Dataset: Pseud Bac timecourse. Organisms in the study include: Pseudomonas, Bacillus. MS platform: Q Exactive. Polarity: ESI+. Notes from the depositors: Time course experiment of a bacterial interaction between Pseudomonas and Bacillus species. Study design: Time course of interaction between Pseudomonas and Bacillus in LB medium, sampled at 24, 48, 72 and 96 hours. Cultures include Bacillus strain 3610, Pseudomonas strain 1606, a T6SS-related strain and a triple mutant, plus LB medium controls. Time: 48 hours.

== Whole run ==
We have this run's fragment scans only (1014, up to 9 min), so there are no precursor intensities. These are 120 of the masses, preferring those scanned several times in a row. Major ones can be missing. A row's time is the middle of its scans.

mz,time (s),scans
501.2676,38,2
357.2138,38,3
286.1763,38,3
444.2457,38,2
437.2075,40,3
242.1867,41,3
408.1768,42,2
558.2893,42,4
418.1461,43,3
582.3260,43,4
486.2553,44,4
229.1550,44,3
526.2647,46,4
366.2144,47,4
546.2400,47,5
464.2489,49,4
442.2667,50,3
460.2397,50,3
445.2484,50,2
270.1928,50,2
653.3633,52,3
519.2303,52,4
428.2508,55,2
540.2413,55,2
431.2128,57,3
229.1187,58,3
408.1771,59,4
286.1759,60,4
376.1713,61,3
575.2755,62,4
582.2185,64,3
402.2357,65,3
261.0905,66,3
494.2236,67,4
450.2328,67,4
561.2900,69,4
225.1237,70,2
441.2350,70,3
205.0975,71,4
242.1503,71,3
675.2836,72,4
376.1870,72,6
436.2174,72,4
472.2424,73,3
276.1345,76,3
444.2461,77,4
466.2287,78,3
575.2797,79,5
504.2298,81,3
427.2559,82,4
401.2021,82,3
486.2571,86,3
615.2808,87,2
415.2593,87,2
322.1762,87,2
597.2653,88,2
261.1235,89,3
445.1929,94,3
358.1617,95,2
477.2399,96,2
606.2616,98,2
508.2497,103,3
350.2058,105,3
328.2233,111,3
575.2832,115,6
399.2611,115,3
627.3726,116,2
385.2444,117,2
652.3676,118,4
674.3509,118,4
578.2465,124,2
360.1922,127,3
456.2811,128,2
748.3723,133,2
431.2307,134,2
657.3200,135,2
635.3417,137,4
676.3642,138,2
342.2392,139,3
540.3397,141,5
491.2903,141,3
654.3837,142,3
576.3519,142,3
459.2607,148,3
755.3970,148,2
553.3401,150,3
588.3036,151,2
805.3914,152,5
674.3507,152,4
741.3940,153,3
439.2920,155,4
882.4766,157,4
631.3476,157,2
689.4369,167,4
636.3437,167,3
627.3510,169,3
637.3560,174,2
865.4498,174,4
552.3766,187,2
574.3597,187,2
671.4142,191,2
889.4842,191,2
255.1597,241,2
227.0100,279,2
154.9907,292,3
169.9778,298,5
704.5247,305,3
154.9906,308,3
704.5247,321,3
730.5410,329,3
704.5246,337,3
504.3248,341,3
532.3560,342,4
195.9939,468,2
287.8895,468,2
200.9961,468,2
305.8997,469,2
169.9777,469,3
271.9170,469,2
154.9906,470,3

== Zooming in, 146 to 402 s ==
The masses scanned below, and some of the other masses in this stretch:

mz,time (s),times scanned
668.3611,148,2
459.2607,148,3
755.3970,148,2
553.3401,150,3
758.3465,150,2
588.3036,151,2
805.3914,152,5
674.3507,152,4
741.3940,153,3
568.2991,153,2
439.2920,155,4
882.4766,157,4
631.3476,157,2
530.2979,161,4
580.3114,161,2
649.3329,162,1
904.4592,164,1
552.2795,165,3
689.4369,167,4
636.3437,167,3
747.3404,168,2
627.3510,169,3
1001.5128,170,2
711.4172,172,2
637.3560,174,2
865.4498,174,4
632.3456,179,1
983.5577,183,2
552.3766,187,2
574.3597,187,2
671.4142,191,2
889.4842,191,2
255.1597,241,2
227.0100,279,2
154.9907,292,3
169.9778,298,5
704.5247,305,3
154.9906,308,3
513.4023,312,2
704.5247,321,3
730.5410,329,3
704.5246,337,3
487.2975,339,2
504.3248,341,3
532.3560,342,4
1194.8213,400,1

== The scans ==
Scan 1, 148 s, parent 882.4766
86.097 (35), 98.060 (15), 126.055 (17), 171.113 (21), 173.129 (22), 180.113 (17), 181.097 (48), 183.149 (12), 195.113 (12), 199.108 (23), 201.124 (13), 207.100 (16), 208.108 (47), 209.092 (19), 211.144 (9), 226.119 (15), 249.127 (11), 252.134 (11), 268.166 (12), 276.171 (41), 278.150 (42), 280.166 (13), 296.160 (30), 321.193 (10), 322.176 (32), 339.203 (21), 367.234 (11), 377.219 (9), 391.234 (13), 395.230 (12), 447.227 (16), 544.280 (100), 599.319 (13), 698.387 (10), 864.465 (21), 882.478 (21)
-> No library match. No formula scored well. Mass differences fit H2O to 864.465. By mass alone: 86.097 C5H12N+. Possible markers: 86.097 (leucine or isoleucine immonium).

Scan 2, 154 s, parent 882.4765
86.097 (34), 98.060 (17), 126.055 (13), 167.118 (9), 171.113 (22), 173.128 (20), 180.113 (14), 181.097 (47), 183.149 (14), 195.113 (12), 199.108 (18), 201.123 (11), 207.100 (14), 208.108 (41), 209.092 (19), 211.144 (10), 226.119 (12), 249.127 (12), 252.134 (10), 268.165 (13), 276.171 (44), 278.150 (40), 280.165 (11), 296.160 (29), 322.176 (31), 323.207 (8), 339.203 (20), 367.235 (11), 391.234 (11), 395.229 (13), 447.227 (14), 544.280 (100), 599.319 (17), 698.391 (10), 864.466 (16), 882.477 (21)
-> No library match. No formula scored well. Mass differences fit H2O to 864.466. By mass alone: 86.097 C5H12N+. Possible markers: 86.097 (leucine or isoleucine immonium).

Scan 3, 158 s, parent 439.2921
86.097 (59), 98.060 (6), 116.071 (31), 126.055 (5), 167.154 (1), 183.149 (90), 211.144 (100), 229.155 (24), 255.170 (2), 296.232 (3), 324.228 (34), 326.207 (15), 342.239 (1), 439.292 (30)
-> Likely formula C22H38N4O5 ([M+H]+, ion C22H39N4O5+). Class: Polypeptides.
Peak assignments: 439.292 C22H39N4O5+ (precursor) | 326.207 C16H28N3O4+ (loss of C6H11NO) | 324.228 C17H30N3O3+ (loss of C5H9NO2) | 229.155 C11H21N2O3+ | 211.144 C11H19N2O2+ | 183.149 C10H19N2O+ | 126.055 C6H8NO2+ | 116.071 C5H10NO2+ | 98.060 C5H8NO+ | 86.097 C5H12N+
Structure candidates for C22H38N4O5 [M+H]+, most likely first: CC(C)CC(N)C(=O)N1CCCC1C(=O)NC(CC(C)C)C(=O)N1CCCC1C(=O)O (in silico) (0.07) | CCC(C)C(N)C(=O)N1CCCC1C(=O)NC(CC(C)C)C(=O)N1CCCC1C(=O)O (in silico) (0.04) | CCC(C)C(NC(=O)C1CCCN1C(=O)C(N)CC(C)C)C(=O)N1CCCC1C(=O)O (in silico) (0.03) | something else (0.86)

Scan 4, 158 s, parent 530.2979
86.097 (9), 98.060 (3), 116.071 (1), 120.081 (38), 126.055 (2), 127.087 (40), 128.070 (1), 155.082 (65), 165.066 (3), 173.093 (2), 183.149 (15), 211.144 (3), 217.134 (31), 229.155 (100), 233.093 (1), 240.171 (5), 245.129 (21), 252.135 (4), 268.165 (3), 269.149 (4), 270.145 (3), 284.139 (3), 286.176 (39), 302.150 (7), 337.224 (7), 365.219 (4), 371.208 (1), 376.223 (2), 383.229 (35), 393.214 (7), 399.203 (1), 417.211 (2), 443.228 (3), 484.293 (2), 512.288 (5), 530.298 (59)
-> Likely formula C27H39N5O6 ([M+H]+, ion C27H40N5O6+). Class: Polypeptides.
Peak assignments: 530.298 C27H40N5O6+ (precursor) | 512.288 C27H38N5O5+ (loss of H2O) | 393.214 C19H29N4O5+ (loss of C8H11NO) | 383.229 C18H31N4O5+ (loss of C9H9NO) | 365.219 C18H29N4O4+ (loss of C9H11NO2) | 337.224 C17H29N4O3+ (loss of C10H11NO3) | 302.150 C16H20N3O3+ | 286.176 C13H24N3O4+ | 252.135 C12H18N3O3+ | 245.129 C14H17N2O2+ | 240.171 C12H22N3O2+ | 229.155 C11H21N2O3+ | 217.134 C13H17N2O+ | 183.149 C10H19N2O+ | 155.082 C7H11N2O2+ | 127.087 C6H11N2O+ | 120.081 C8H10N+ | 86.097 C5H12N+

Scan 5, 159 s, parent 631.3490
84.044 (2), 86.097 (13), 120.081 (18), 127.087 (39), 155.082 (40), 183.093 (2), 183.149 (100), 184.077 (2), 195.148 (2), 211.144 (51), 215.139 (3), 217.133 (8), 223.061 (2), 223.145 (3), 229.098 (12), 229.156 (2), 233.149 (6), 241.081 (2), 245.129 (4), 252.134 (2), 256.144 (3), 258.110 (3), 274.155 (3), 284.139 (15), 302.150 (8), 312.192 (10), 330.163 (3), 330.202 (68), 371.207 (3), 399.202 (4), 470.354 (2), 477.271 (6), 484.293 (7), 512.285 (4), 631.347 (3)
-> Likely formula C31H46N6O8 ([M+H]+, ion C31H47N6O8+). Class: Polypeptides.
Peak assignments: 631.347 C31H47N6O8+ (precursor) | 477.271 C24H37N4O6+ (loss of C7H10N2O2) | 330.202 C15H28N3O5+ | 312.192 C15H26N3O4+ | 302.150 C16H20N3O3+ | 284.139 C16H18N3O2+ | 233.149 C10H21N2O4+ | 229.098 C13H13N2O2+ | 217.133 C13H17N2O+ | 211.144 C11H19N2O2+ | 183.149 C10H19N2O+ | 155.082 C7H11N2O2+ | 127.087 C6H11N2O+ | 120.081 C8H10N+ | 86.097 C5H12N+

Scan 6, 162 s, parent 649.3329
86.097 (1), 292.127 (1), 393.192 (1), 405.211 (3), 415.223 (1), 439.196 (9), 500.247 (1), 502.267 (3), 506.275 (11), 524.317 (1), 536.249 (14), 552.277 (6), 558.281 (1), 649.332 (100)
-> Likely formula C32H46N6O7 ([M+Na]+, ion C32H46N6NaO7+). Class: Polypeptides.
Peak assignments: 649.332 C32H46N6NaO7+ (precursor) | 552.277 C27H39N5NaO6+ (loss of C5H7NO) | 500.247 C23H35N5NaO6+ (loss of C9H11NO) | 86.097 C5H12N+

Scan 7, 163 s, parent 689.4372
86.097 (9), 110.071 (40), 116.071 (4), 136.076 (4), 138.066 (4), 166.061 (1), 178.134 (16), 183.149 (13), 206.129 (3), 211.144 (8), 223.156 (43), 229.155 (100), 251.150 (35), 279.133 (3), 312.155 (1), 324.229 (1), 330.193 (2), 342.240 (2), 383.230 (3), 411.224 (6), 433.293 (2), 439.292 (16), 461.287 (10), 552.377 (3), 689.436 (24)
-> Tentatively CC(C)CC(NC(=O)C1CCCN1C(=O)C(CC(C)C)NC(=O)C1CCCN1C(=O)C(CC(C)C)NC(=O)C(N)Cc1cnc[nH]1)C(=O)O or a related isomer (C34H56N8O7, [M+H]+).
Peak assignments: 689.436 C34H57N8O7+ (precursor) | 461.287 C23H37N6O4+ | 229.155 C11H21N2O3+ | 223.156 C11H19N4O+ | 211.144 C11H19N2O2+ | 183.149 C10H19N2O+ | 178.134 C10H16N3+ | 136.076 C8H10NO+ | 110.071 C5H8N3+ | 86.097 C5H12N+
Structure candidates for C34H56N8O7 [M+H]+, most likely first: CC(C)CC(NC(=O)C1CCCN1C(=O)C(CC(C)C)NC(=O)C1CCCN1C(=O)C(CC(C)C)NC(=O)C(N)Cc1cnc[nH]1)C(=O)O (0.31) | CC(C)CC(N)C(=O)NC(Cc1cnc[nH]1)C(=O)NC(CC(C)C)C(=O)N1CCCC1C(=O)NC(CC(C)C)C(=O)N1CCCC1C(=O)O (0.04) | something else (0.65)

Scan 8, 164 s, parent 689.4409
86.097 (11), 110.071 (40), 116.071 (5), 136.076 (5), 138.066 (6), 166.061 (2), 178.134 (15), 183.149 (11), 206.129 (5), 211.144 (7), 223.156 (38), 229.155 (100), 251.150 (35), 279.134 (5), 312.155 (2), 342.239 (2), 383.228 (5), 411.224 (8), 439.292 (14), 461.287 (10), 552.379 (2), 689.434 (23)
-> Tentatively CC(C)CC(NC(=O)C1CCCN1C(=O)C(CC(C)C)NC(=O)C1CCCN1C(=O)C(CC(C)C)NC(=O)C(N)Cc1cnc[nH]1)C(=O)O or a related isomer (C34H56N8O7, [M+H]+).
Peak assignments: 689.434 C34H57N8O7+ (precursor) | 461.287 C23H37N6O4+ | 229.155 C11H21N2O3+ | 223.156 C11H19N4O+ | 211.144 C11H19N2O2+ | 206.129 C11H16N3O+ | 183.149 C10H19N2O+ | 178.134 C10H16N3+ | 138.066 C6H8N3O+ | 136.076 C8H10NO+ | 116.071 C5H10NO2+ | 110.071 C5H8N3+ | 86.097 C5H12N+
Structure candidates for C34H56N8O7 [M+H]+, most likely first: CC(C)CC(NC(=O)C1CCCN1C(=O)C(CC(C)C)NC(=O)C1CCCN1C(=O)C(CC(C)C)NC(=O)C(N)Cc1cnc[nH]1)C(=O)O (0.31) | CC(C)CC(N)C(=O)NC(Cc1cnc[nH]1)C(=O)NC(CC(C)C)C(=O)N1CCCC1C(=O)NC(CC(C)C)C(=O)N1CCCC1C(=O)O (0.04) | something else (0.65)

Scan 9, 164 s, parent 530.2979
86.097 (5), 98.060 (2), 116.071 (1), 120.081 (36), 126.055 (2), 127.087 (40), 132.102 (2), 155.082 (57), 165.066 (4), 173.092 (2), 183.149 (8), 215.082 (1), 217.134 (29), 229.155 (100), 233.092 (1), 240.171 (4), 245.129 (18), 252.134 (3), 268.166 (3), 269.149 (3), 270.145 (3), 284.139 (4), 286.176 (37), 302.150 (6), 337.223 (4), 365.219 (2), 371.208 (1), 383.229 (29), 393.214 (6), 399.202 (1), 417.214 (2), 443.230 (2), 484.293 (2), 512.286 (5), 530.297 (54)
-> Likely formula C27H39N5O6 ([M+H]+, ion C27H40N5O6+). Class: Polypeptides.
Peak assignments: 530.297 C27H40N5O6+ (precursor) | 512.286 C27H38N5O5+ (loss of H2O) | 393.214 C19H29N4O5+ (loss of C8H11NO) | 383.229 C18H31N4O5+ (loss of C9H9NO) | 337.223 C17H29N4O3+ (loss of C10H11NO3) | 302.150 C16H20N3O3+ | 286.176 C13H24N3O4+ | 245.129 C14H17N2O2+ | 229.155 C11H21N2O3+ | 217.134 C13H17N2O+ | 183.149 C10H19N2O+ | 165.066 C8H9N2O2+ | 155.082 C7H11N2O2+ | 127.087 C6H11N2O+ | 120.081 C8H10N+ | 86.097 C5H12N+

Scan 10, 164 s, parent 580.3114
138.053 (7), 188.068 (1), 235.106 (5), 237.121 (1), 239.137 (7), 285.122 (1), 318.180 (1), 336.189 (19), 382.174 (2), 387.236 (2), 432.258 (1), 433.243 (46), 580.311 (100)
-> [M+Na]+ of C29H43N5O6; probably CC(C)C(N)C(=O)NC(C(=O)N1CCCC1C(=O)N1CCCC1C(=O)NC(Cc1ccccc1)C(=O)O)C(C)C or a near isomer. Class: Polypeptides.
Peak assignments: 580.311 C29H43N5NaO6+ (precursor) | 239.137 C10H20N2NaO3+ | 235.106 C10H16N2NaO3+ | 138.053 C5H9NNaO2+

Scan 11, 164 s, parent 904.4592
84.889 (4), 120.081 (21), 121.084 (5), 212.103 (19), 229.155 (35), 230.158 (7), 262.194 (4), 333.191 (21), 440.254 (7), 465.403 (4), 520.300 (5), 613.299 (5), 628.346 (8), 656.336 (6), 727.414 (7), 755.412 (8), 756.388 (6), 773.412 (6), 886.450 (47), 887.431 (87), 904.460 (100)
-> Tentative composition C42H66N9O11S+. A better scan would help confirm this.
Peak assignments: 904.460 C42H66N9O11S+ (precursor) | 887.431 C42H63N8O11S+ (loss of NH3) | 886.450 C42H64N9O10S+ (loss of H2O) | 229.155 C11H21N2O3+ | 120.081 C8H10N+

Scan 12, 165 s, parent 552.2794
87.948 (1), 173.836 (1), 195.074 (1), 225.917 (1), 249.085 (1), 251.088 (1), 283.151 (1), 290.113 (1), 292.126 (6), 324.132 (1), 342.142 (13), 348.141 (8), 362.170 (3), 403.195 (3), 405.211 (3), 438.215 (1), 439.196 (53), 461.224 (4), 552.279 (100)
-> Comes out with scan 4, and the two masses fit one molecule, C27H39N5O6, as [M+H]+ there and [M+Na]+ here. The ion is then C27H39N5NaO6+.
Peak assignments: 552.279 C27H39N5NaO6+ (precursor) | 405.211 C18H30N4NaO5+ (loss of C9H9NO) | 403.195 C18H28N4NaO5+ (loss of C9H11NO)
Structure candidates for C27H39N5O6 [M+Na]+, most likely first: CCC(C)C(NC(=O)C1CCCN1C(=O)CNC(=O)C1CCCN1C(=O)C(N)Cc1ccccc1)C(=O)O (0.21) | CC(C)CC(NC(=O)C1CCCN1C(=O)CNC(=O)C1CCCN1C(=O)C(N)Cc1ccccc1)C(=O)O (in silico) (0.08) | something else (0.71)

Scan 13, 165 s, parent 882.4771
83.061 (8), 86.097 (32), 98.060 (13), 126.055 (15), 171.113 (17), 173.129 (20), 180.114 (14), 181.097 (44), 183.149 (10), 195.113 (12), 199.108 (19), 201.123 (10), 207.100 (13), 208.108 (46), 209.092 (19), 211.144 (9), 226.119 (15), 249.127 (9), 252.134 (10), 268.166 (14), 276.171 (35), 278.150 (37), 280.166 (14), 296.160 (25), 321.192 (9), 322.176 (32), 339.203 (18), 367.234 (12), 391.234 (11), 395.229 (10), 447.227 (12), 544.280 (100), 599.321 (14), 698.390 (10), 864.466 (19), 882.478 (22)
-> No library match. No formula scored well. Mass differences fit H2O to 864.466. By mass alone: 86.097 C5H12N+, 83.061 C4H7N2+. Possible markers: 86.097 (leucine or isoleucine immonium).

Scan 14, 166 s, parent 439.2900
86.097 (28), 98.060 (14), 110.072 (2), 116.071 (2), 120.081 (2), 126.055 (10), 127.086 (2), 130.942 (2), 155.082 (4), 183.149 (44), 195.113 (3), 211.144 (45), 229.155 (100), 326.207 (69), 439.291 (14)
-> Likely formula C22H38N4O5 ([M+H]+, ion C22H39N4O5+). Class: Polypeptides.
Peak assignments: 439.291 C22H39N4O5+ (precursor) | 326.207 C16H28N3O4+ (loss of C6H11NO) | 229.155 C11H21N2O3+ | 211.144 C11H19N2O2+ | 183.149 C10H19N2O+ | 126.055 C6H8NO2+ | 98.060 C5H8NO+ | 86.097 C5H12N+
Structure candidates for C22H38N4O5 [M+H]+, most likely first: CC(C)CC(N)C(=O)N1CCCC1C(=O)N1CCCC1C(=O)NC(CC(C)C)C(=O)O (0.09) | CCC(C)C(N)C(=O)N1CCCC1C(=O)N1CCCC1C(=O)NC(CC(C)C)C(=O)O (in silico) (0.07) | CCC(C)C(NC(=O)C1CCCN1C(=O)C1CCCN1C(=O)C(N)CC(C)C)C(=O)O (in silico) (0.04) | CCC(C)C(N)C(=O)N1CCCC1C(=O)N1CCCC1C(=O)NC(C(=O)O)C(C)CC (in silico) (0.04) | something else (0.76)

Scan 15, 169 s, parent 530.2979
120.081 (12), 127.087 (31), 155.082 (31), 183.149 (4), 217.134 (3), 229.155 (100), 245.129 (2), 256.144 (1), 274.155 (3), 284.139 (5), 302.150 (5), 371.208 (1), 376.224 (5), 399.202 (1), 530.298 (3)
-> Likely formula C27H39N5O6 ([M+H]+, ion C27H40N5O6+). Class: Polypeptides.
Peak assignments: 530.298 C27H40N5O6+ (precursor) | 376.224 C20H30N3O4+ (loss of C7H10N2O2) | 302.150 C16H20N3O3+ | 284.139 C16H18N3O2+ | 229.155 C11H21N2O3+ | 155.082 C7H11N2O2+ | 127.087 C6H11N2O+ | 120.081 C8H10N+
Structure candidates for C27H39N5O6 [M+H]+, most likely first: CCC(C)C(NC(=O)C1CCCN1C(=O)C(Cc1ccccc1)NC(=O)C1CCCN1C(=O)CN)C(=O)O (0.49) | CC(C)CC(NC(=O)C1CCCN1C(=O)C(Cc1ccccc1)NC(=O)C1CCCN1C(=O)CN)C(=O)O (0.21) | something else (0.30)

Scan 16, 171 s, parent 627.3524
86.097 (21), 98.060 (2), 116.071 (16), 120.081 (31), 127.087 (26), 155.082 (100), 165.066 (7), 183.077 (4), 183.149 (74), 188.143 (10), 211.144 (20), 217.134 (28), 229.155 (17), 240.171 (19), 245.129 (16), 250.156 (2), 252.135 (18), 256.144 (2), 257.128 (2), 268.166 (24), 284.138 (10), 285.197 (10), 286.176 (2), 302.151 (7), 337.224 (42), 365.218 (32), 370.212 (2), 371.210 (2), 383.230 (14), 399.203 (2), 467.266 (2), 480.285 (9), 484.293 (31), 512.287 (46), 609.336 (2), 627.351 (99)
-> Likely formula C32H46N6O7 ([M+H]+, ion C32H47N6O7+). Class: Polypeptides.
Peak assignments: 627.351 C32H47N6O7+ (precursor) | 512.287 C27H38N5O5+ (loss of C5H9NO2) | 484.293 C26H38N5O4+ (loss of C6H9NO3) | 383.230 C18H31N4O5+ | 365.218 C18H29N4O4+ | 285.197 C18H25N2O+ | 268.166 C13H22N3O3+ | 252.135 C12H18N3O3+ | 245.129 C14H17N2O2+ | 240.171 C12H22N3O2+ | 229.155 C11H21N2O3+ | 217.134 C13H17N2O+ | 211.144 C11H19N2O2+ | 188.143 C13H18N+ | 183.149 C10H19N2O+ | 165.066 C8H9N2O2+ | 155.082 C7H11N2O2+ | 127.087 C6H11N2O+ | 120.081 C8H10N+ | 116.071 C5H10NO2+ | 86.097 C5H12N+
Structure candidates for C32H46N6O7 [M+H]+, most likely first: Isoleucine, L-prolyl-phenylalanyl-prolylglycyl-prolyl-, CCC(C)C(NC(=O)C1CCCN1C(=O)CNC(=O)C1CCCN1C(=O)C(Cc1ccccc1)NC(=O)C1CCCN1)C(=O)O (0.14) | CC(C)CC(NC(=O)C1CCCN1C(=O)CNC(=O)C1CCCN1C(=O)C(N)Cc1ccccc1)C(=O)N1CCCC1C(=O)O (in silico) (0.05) | CCC(C)C(NC(=O)C1CCCN1C(=O)CNC(=O)C1CCCN1C(=O)C(N)Cc1ccccc1)C(=O)N1CCCC1C(=O)O (in silico) (0.03) | something else (0.78)

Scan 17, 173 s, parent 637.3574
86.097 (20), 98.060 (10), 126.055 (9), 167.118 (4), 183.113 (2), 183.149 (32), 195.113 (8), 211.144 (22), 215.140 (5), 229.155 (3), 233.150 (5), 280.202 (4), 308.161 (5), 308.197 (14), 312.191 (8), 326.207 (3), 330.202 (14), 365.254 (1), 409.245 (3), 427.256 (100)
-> Likely formula C30H48N6O9 ([M+H]+, ion C30H49N6O9+). Class: Polypeptides.
Peak assignments: 427.256 C20H35N4O6+ | 330.202 C15H28N3O5+ | 312.191 C15H26N3O4+ | 308.197 C16H26N3O3+ | 308.161 C15H22N3O4+ | 280.202 C15H26N3O2+ | 233.150 C10H21N2O4+ | 215.140 C10H19N2O3+ | 211.144 C11H19N2O2+ | 195.113 C10H15N2O2+ | 183.149 C10H19N2O+ | 126.055 C6H8NO2+ | 98.060 C5H8NO+ | 86.097 C5H12N+
Structure candidates for C30H48N6O9 [M+H]+, most likely first: CCC(C)C(NC(=O)C1CCCN1C(=O)C1CCCN1C(=O)C(NC(=O)C1CCC(=O)N1)C(C)C)C(=O)NC(C(=O)O)C(C)O (in silico) (0.07) | CC(C)CC(NC(=O)C1CCCN1C(=O)C1CCCN1C(=O)C(NC(=O)C1CCC(=O)N1)C(C)C)C(=O)NC(C(=O)O)C(C)O (in silico) (0.07) | something else (0.86)

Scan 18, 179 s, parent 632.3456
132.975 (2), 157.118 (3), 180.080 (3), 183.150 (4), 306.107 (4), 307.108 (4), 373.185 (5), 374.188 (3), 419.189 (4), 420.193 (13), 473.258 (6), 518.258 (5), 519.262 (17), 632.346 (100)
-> Tentative composition C29H48N6NaO8+. What was isolated is the M+1 isotope of that ion.

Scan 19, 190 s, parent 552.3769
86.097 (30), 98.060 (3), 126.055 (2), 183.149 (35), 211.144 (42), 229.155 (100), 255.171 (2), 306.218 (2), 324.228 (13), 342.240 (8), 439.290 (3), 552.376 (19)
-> Likely formula C28H49N5O6 ([M+H]+, ion C28H50N5O6+). Class: Carboxylic acids and derivatives.
Peak assignments: 552.376 C28H50N5O6+ (precursor) | 342.240 C17H32N3O4+ | 324.228 C17H30N3O3+ | 229.155 C11H21N2O3+ | 211.144 C11H19N2O2+ | 183.149 C10H19N2O+ | 86.097 C5H12N+
Structure candidates for C28H49N5O6 [M+H]+, most likely first: CC(C)CC(N)C(=O)N1CCCC1C(=O)NC(CC(C)C)C(=O)N1CCCC1C(=O)NC(CC(C)C)C(=O)O (0.33) | CCC(C)C(N)C(=O)N1CCCC1C(=O)NC(C(=O)N1CCCC1C(=O)NC(C(=O)O)C(C)CC)C(C)CC (in silico) (0.10) | something else (0.57)

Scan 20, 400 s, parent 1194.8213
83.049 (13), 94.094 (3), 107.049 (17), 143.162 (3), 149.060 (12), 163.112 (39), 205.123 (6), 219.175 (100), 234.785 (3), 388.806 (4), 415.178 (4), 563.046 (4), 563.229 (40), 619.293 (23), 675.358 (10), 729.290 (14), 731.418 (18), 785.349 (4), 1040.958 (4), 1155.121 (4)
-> [M+NH4]+ of C73H108O12, probably Antioxidant 1010, CC(C)(C)c1cc(CCC(=O)OCC(COC(=O)CCc2cc(C(C)(C)C)c(O)c(C(C)(C)C)c2)(COC(=O)CCc2cc(C(C)(C)C)c(O)c(C(C)(C)C)c2)COC(=O)CCc2cc(C(C)(C)C)c(O)c(C(C)(C)C)c2)cc(C(C)(C)C)c1O.
Peak assignments: 731.418 C44H59O9+ | 729.290 C41H45O12+ | 219.175 C15H23O+ from *Cc1cc(C(C)(C)C)c(O)c(C(C)(C)C)c1 | 205.123 C13H17O2+ | 163.112 C11H15O+ | 149.060 C9H9O2+ | 107.049 C7H7O+ hydroxybenzyl | 83.049 C5H7O+
Structure candidates for C73H108O12 [M+NH4]+, most likely first: Antioxidant 1010, CC(C)(C)c1cc(CCC(=O)OCC(COC(=O)CCc2cc(C(C)(C)C)c(O)c(C(C)(C)C)c2)(COC(=O)CCc2cc(C(C)(C)C)c(O)c(C(C)(C)C)c2)COC(=O)CCc2cc(C(C)(C)C)c(O)c(C(C)(C)C)c2)cc(C(C)(C)C)c1O (0.84) | something else (0.16)

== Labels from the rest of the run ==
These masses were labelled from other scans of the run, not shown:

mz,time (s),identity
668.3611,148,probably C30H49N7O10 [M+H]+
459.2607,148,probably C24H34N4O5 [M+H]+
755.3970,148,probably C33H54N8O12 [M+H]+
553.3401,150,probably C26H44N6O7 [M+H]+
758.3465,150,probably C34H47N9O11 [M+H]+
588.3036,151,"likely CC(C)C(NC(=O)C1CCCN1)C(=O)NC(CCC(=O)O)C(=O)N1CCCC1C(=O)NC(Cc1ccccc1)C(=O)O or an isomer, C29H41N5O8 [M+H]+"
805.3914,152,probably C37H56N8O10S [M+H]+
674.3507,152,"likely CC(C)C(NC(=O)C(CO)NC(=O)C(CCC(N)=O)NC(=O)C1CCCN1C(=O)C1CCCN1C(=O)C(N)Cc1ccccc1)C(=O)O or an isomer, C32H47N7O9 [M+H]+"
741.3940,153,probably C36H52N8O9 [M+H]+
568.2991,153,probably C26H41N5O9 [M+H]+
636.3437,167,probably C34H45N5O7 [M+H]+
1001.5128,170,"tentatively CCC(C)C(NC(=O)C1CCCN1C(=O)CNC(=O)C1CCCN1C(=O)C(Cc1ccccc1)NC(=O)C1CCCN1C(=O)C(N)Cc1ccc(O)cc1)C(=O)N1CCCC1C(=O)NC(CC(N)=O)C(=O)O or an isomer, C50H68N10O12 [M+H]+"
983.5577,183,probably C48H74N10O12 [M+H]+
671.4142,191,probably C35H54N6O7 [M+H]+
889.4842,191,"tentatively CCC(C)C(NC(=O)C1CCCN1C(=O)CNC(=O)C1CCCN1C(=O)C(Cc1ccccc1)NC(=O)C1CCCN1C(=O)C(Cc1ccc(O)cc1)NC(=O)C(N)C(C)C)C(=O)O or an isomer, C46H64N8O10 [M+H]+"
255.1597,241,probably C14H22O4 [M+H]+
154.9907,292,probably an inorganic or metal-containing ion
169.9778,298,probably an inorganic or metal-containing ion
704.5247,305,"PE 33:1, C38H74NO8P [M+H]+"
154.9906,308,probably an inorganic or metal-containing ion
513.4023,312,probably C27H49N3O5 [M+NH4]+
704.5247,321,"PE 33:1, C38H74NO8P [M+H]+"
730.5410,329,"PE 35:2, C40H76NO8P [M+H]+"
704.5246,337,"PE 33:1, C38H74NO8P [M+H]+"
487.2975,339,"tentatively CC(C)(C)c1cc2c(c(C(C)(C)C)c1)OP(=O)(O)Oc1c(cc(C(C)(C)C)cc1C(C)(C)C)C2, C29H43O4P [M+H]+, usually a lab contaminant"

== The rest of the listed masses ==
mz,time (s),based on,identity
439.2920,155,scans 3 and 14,probably C22H38N4O5 [M+H]+
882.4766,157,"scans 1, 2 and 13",unknown
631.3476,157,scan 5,probably C31H46N6O8 [M+H]+
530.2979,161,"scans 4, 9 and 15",probably C27H39N5O6 [M+H]+
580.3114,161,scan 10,"likely CC(C)C(N)C(=O)NC(C(=O)N1CCCC1C(=O)N1CCCC1C(=O)NC(Cc1ccccc1)C(=O)O)C(C)C or an isomer, C29H43N5O6 [M+Na]+"
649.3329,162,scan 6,probably C32H46N6O7 [M+Na]+
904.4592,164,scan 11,tentatively C42H66N9O11S+
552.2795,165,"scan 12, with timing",probably [M+Na]+ of the molecule that gives 530.2979 (C27H39N5O6)
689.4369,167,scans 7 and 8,"tentatively CC(C)CC(NC(=O)C1CCCN1C(=O)C(CC(C)C)NC(=O)C1CCCN1C(=O)C(CC(C)C)NC(=O)C(N)Cc1cnc[nH]1)C(=O)O or an isomer, C34H56N8O7 [M+H]+"
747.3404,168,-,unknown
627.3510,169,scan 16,probably C32H46N6O7 [M+H]+
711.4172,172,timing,probably [M+Na]+ of the molecule that gives 689.4369 (C34H56N8O7)
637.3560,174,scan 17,probably C30H48N6O9 [M+H]+
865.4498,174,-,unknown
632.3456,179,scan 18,perhaps an isotope peak of C29H48N6NaO8+
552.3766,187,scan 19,probably C28H49N5O6 [M+H]+
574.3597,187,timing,probably [M+Na]+ of the molecule that gives 552.3766 (C28H49N5O6)
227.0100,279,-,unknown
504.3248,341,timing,"probably [M+NH4]+ of the molecule that gives 487.2975 (C29H43O4P), usually a lab contaminant"
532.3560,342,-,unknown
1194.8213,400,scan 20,"likely Antioxidant 1010, C73H108O12 [M+NH4]+, usually a lab contaminant"

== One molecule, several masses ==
- At 161 s, 2 masses probably come from one molecule, C27H39N5O6: 530.2979 [M+H]+ and 552.2795 [M+Na]+.
- At 167 s, 2 masses probably come from one molecule, tentatively CC(C)CC(NC(=O)C1CCCN1C(=O)C(CC(C)C)NC(=O)C1CCCN1C(=O)C(CC(C)C)NC(=O)C(N)Cc1cnc[nH]1)C(=O)O or an isomer (C34H56N8O7): 689.4369 [M+H]+ and 711.4172 [M+Na]+.
- At 187 s, 2 masses probably come from one molecule, C28H49N5O6: 552.3766 [M+H]+ and 574.3597 [M+Na]+.
- At 339 s, 2 masses probably come from one molecule, tentatively CC(C)(C)c1cc2c(c(C(C)(C)C)c1)OP(=O)(O)Oc1c(cc(C(C)(C)C)cc1C(C)(C)C)C2 (C29H43O4P), usually a lab contaminant: 487.2975 [M+H]+ and 504.3248 [M+NH4]+.